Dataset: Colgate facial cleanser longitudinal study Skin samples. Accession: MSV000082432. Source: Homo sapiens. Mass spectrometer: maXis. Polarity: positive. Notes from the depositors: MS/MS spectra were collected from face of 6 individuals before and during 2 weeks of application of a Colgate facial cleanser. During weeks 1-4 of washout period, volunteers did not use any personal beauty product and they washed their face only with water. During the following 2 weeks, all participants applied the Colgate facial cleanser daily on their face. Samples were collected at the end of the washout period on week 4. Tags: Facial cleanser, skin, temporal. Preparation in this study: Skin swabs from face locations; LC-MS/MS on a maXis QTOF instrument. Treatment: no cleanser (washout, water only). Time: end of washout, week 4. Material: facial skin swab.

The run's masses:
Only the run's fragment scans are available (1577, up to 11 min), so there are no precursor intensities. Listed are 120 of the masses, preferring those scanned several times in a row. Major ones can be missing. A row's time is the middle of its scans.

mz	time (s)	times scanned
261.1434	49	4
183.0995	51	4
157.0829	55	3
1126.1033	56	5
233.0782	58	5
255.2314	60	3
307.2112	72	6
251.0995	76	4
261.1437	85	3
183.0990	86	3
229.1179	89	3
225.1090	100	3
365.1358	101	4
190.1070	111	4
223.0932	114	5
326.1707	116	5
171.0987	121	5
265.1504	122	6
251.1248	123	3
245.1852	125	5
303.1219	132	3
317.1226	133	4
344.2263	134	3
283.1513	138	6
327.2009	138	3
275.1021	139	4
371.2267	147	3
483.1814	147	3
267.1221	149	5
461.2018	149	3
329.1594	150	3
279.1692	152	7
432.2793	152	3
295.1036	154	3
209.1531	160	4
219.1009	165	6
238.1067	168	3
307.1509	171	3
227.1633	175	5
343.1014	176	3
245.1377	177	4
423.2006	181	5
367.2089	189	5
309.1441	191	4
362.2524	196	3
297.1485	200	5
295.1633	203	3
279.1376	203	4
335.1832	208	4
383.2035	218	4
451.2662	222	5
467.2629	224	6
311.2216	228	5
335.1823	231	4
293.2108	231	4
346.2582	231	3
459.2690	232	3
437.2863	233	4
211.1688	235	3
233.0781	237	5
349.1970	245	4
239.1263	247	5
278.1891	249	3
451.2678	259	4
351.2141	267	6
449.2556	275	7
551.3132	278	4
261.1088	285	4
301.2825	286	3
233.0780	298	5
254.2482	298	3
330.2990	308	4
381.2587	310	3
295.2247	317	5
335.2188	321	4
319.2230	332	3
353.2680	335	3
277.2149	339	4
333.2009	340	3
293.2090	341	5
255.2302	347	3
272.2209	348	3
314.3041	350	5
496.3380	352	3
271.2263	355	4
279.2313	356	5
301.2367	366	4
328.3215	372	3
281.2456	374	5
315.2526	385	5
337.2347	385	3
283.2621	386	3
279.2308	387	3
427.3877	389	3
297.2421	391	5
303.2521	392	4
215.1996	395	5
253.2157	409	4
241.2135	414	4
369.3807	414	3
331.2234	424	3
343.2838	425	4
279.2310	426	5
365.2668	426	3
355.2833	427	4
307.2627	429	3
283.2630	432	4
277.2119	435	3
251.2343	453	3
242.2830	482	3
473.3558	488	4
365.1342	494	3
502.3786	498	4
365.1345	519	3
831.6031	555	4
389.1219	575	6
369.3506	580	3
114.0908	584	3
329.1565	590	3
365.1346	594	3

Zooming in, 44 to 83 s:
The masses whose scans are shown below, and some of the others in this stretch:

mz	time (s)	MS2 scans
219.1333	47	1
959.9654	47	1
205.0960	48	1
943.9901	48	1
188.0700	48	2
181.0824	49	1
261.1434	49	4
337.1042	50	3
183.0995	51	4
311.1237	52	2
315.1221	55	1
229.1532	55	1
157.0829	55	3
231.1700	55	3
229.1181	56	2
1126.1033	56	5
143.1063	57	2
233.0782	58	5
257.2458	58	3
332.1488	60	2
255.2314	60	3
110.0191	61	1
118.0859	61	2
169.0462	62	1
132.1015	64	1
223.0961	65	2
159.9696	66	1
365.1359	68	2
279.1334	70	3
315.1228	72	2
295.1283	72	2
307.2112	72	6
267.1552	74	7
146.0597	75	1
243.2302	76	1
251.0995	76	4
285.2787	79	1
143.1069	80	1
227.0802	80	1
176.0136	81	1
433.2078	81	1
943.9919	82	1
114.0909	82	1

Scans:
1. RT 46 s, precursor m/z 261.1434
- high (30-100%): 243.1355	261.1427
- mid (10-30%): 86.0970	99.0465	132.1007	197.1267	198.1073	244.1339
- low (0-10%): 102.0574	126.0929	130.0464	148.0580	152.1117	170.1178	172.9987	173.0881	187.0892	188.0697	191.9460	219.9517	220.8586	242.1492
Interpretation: Ion C11H21N2O5+, likely [M+H]+ of C11H20N2O5; structure open.

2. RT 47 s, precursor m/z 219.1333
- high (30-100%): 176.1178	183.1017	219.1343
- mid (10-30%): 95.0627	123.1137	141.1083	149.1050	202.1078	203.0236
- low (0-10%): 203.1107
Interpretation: Composition C9H19N2O4+; not identified further. This scan alone may not settle the call.

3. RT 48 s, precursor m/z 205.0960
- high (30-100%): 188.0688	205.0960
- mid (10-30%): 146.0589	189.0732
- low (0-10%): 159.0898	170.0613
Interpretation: [M+H]+ of Tryptophan (C11H12N2O2); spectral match. NC(Cc1c[nH]c2ccccc12)C(=O)O Alternative with the same formula: O=C(O)CNCc1c[nH]c2ccccc12. Class: Organoheterocyclic compounds / Indoles and derivatives.
Peaks:
m/z 146.0589 C9H8NO+ loss of C2H5NO
m/z 159.0898 C10H11N2+ loss of CH2O2
m/z 188.0688 C11H10NO2+ loss of NH3
m/z 205.0960 precursor

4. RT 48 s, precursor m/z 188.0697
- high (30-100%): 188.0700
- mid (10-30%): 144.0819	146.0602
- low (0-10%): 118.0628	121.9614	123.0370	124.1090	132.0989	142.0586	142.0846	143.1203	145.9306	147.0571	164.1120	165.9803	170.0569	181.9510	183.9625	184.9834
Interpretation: Elutes with scan 3, and together they fit one molecule, C11H12N2O2, as [M+H]+ there and [M+H-NH3]+ here. That would make the ion C11H10NO2+.

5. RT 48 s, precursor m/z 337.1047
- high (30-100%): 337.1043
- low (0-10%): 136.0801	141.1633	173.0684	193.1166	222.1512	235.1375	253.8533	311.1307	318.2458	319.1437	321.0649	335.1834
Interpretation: Tentative composition C18H18NaO5+. This ion alone may not settle the call.

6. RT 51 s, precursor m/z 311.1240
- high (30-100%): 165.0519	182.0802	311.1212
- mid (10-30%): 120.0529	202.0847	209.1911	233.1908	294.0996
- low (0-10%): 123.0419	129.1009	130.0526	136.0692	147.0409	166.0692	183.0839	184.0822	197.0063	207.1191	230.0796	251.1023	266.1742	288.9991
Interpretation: Likely Glutamyltyrosine, NC(CCC(=O)NC(Cc1ccc(O)cc1)C(=O)O)C(=O)O or a close isomer (C14H18N2O6, [M+H]+).

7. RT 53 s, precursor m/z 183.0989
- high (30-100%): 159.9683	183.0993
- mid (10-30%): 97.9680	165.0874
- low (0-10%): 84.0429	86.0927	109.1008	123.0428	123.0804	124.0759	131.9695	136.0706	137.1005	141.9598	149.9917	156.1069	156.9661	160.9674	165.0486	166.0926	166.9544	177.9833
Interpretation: Likely inorganic or metal-containing ion. This scan alone may not settle the call. Estimated probability 0.78.

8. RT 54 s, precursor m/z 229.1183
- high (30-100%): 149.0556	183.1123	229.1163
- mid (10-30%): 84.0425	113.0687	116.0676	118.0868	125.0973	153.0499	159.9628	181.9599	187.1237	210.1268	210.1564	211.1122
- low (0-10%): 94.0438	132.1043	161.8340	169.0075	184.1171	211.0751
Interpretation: [M+H]+ of C10H16N2O4; a weak lead is Pyroglutamylvaline, CC(C)C(NC(=O)C1CCC(=O)N1)C(=O)O or something close to it.

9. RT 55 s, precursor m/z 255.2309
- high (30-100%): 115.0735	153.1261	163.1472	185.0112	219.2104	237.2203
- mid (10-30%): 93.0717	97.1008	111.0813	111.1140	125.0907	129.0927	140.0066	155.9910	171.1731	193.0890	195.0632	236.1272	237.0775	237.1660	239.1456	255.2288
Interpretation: Ion C16H31O2+, likely [M+H]+ of C16H30O2; structure open. Much of the strong signal is not assigned to this ion.

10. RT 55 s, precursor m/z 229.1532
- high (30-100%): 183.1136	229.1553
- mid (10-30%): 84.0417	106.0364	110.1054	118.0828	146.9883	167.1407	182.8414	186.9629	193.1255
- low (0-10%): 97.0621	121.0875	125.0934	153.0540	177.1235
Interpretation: Composition C11H21N2O3+; not identified further. This scan alone may not settle the call.

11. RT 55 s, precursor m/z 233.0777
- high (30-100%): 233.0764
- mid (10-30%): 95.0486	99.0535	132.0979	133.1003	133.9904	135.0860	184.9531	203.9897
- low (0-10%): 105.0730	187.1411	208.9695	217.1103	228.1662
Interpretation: Tentative composition C11H14NaO4+. This scan alone may not settle the call.

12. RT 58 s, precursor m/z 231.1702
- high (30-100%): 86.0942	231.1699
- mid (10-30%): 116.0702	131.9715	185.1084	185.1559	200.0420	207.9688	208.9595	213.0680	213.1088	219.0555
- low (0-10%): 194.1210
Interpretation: Tentative composition C11H23N2O3+. This scan alone may not settle the call.

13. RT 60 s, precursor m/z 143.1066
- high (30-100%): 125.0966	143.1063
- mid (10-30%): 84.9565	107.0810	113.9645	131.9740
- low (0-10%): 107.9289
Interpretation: Ion C8H15O2+, likely [M+H]+ of C8H14O2; structure open.

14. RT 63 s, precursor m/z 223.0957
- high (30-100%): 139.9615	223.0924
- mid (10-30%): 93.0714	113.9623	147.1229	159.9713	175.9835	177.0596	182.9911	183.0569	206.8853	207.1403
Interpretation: Tentative composition C10H16NaO4+. This scan alone may not settle the call. Much of the strong signal is not assigned to this ion.

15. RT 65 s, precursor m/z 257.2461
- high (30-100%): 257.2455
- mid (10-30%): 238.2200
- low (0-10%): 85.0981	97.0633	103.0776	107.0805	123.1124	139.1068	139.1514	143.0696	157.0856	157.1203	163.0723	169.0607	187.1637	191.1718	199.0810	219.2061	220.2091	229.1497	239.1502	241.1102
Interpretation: Tentative composition C16H33O2+. This scan alone may not settle the call.

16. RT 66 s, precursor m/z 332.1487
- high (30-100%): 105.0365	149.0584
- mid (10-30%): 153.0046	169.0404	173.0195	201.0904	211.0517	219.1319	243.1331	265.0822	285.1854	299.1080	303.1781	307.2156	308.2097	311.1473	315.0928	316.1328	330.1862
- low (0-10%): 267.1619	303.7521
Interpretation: Tentative composition C18H22NO5+. Much of the strong signal is not assigned to this ion.

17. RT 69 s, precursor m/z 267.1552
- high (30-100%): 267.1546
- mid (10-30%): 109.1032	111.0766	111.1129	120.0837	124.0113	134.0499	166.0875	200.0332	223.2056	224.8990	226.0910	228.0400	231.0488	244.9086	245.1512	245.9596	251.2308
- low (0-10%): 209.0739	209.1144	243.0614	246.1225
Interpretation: Tentative composition C13H24NaO4+. This scan alone may not settle the call.

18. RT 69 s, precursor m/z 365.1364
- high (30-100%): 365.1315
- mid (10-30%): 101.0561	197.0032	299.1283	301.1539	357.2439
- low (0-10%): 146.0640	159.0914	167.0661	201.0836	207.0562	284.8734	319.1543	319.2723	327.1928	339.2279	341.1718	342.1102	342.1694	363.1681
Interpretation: Tentative composition C20H22NaO5+. This ion alone may not settle the call.

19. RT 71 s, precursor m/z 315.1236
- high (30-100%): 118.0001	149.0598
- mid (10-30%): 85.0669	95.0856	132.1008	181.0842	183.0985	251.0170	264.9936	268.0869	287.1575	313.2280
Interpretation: Tentative composition C18H19O5+. This scan alone may not settle the call.

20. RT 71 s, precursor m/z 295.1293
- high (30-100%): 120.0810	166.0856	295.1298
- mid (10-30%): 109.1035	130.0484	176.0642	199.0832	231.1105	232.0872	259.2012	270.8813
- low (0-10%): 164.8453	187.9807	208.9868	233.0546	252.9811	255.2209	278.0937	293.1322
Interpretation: [M+H]+ of C14H18N2O5; a weak lead is Glutamylphenylalanine, NC(CCC(=O)NC(Cc1ccccc1)C(=O)O)C(=O)O or something close to it. Estimated probability 0.63. Class: Carboxylic acids and derivatives.
Structure candidates for C14H18N2O5 [M+H]+, most likely first:
Glutamylphenylalanine, NC(CCC(=O)NC(Cc1ccccc1)C(=O)O)C(=O)O (0.43)
something else (0.57)
Peaks:
m/z 120.0810 C8H10N+
m/z 130.0484 C5H8NO3+
m/z 166.0856 C9H12NO2+
m/z 231.1105 C13H15N2O2+ loss of CH2O2 + H2O
m/z 233.0546 C11H9N2O4+
m/z 295.1298 precursor

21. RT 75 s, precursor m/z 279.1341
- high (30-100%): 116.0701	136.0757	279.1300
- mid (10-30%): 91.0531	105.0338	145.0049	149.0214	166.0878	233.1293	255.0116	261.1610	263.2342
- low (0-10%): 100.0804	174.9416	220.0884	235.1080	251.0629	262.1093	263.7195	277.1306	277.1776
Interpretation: Losses from the precursor: CH2O2 to 233.1293. Tentative formulas, best first: C14H19N2O4+, score 0.91. The first would be C14H18N2O4 as [M+H]+. Under C14H19N2O4+: assigned ions: 235.1080 C12H15N2O3+, 233.1293 C13H17N2O2+, 149.0214 C8H5O3+, 136.0757 C8H10NO+, 116.0701 C5H10NO2+, 105.0338 C7H5O+, 91.0531 C7H7+. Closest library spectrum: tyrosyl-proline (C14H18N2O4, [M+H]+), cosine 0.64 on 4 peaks; too weak to name it.

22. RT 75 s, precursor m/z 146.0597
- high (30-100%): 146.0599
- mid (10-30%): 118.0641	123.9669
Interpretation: Tentative composition C9H8NO+. This scan alone may not settle the call.

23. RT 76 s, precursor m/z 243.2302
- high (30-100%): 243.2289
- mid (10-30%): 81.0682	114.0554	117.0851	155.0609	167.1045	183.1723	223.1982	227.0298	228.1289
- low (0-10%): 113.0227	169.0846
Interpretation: Tentative composition C15H31O2+. This scan alone may not settle the call.

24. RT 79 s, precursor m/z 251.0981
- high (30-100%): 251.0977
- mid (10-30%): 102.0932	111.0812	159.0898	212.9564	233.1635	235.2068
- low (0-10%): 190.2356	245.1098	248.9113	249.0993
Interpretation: Tentative composition C10H16N2NaO4+. This scan alone may not settle the call.

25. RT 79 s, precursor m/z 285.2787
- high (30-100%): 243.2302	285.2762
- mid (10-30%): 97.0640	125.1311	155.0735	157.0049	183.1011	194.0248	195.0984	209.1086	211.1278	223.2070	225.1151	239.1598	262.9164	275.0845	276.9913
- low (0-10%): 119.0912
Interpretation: Tentative composition C18H37O2+.

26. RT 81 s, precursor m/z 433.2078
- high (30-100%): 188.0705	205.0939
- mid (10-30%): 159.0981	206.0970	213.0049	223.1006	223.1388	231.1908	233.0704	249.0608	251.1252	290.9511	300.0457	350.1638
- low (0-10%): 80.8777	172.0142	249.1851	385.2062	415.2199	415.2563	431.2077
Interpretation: Ion C21H29N4O6+, likely [M+H]+ of C21H28N4O6; structure open. This scan alone may not settle the call. Estimated probability 0.90.
Peaks:
m/z 188.0705 C11H10NO2+
m/z 223.1388 C7H19N4O4+
m/z 233.0704 C15H9N2O+
m/z 249.0608 C10H9N4O4+
m/z 249.1851 C16H25O2+

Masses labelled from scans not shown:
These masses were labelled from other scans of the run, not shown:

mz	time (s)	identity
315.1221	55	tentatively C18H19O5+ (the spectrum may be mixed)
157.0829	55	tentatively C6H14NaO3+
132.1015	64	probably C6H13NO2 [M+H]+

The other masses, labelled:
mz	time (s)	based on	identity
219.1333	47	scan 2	probably C9H19N2O4+
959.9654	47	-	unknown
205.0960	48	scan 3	putatively Tryptophan or an isomer, C11H12N2O2 [M+H]+
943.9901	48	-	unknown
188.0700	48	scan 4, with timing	probably [M+H-NH3]+ of the molecule that gives 205.0960 (putatively Tryptophan or an isomer)
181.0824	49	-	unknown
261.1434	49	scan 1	probably C11H20N2O5 [M+H]+
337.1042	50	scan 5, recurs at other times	tentatively C18H18NaO5+ (perhaps background, or a peak's tail)
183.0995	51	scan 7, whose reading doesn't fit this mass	unknown
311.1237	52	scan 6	likely Glutamyltyrosine or an isomer, C14H18N2O6 [M+H]+
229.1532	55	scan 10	probably C11H21N2O3+
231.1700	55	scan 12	tentatively C11H23N2O3+
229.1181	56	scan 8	tentatively Pyroglutamylvaline or an isomer, C10H16N2O4 [M+H]+
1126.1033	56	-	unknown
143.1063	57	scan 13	probably C8H14O2 [M+H]+
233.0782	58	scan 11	tentatively C11H14NaO4+
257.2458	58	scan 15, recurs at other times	tentatively C16H33O2+ (perhaps background, or a peak's tail)
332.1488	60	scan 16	tentatively C18H22NO5+ (the spectrum may be mixed)
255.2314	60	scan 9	probably C16H30O2 [M+H]+ (the spectrum may be mixed)
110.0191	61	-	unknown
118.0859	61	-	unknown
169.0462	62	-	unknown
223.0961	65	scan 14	tentatively C10H16NaO4+ (the spectrum may be mixed)
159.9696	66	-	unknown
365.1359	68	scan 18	tentatively C20H22NaO5+
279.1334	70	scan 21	unknown
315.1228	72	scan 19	tentatively C18H19O5+
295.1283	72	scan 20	tentatively Glutamylphenylalanine or an isomer, C14H18N2O5 [M+H]+
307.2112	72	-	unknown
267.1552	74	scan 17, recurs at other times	tentatively C13H24NaO4+ (perhaps background, or a peak's tail)
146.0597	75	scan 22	tentatively C9H8NO+
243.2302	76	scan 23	tentatively C15H31O2+
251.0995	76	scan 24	tentatively C10H16N2NaO4+
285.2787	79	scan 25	tentatively C18H37O2+
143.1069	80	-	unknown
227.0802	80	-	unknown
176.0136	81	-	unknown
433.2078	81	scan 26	probably C21H28N4O6 [M+H]+
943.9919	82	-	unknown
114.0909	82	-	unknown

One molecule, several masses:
- At 48 s, 2 masses probably come from one molecule, putatively Tryptophan or an isomer (C11H12N2O2): 205.0960 [M+H]+ and 188.0700 [M+H-NH3]+.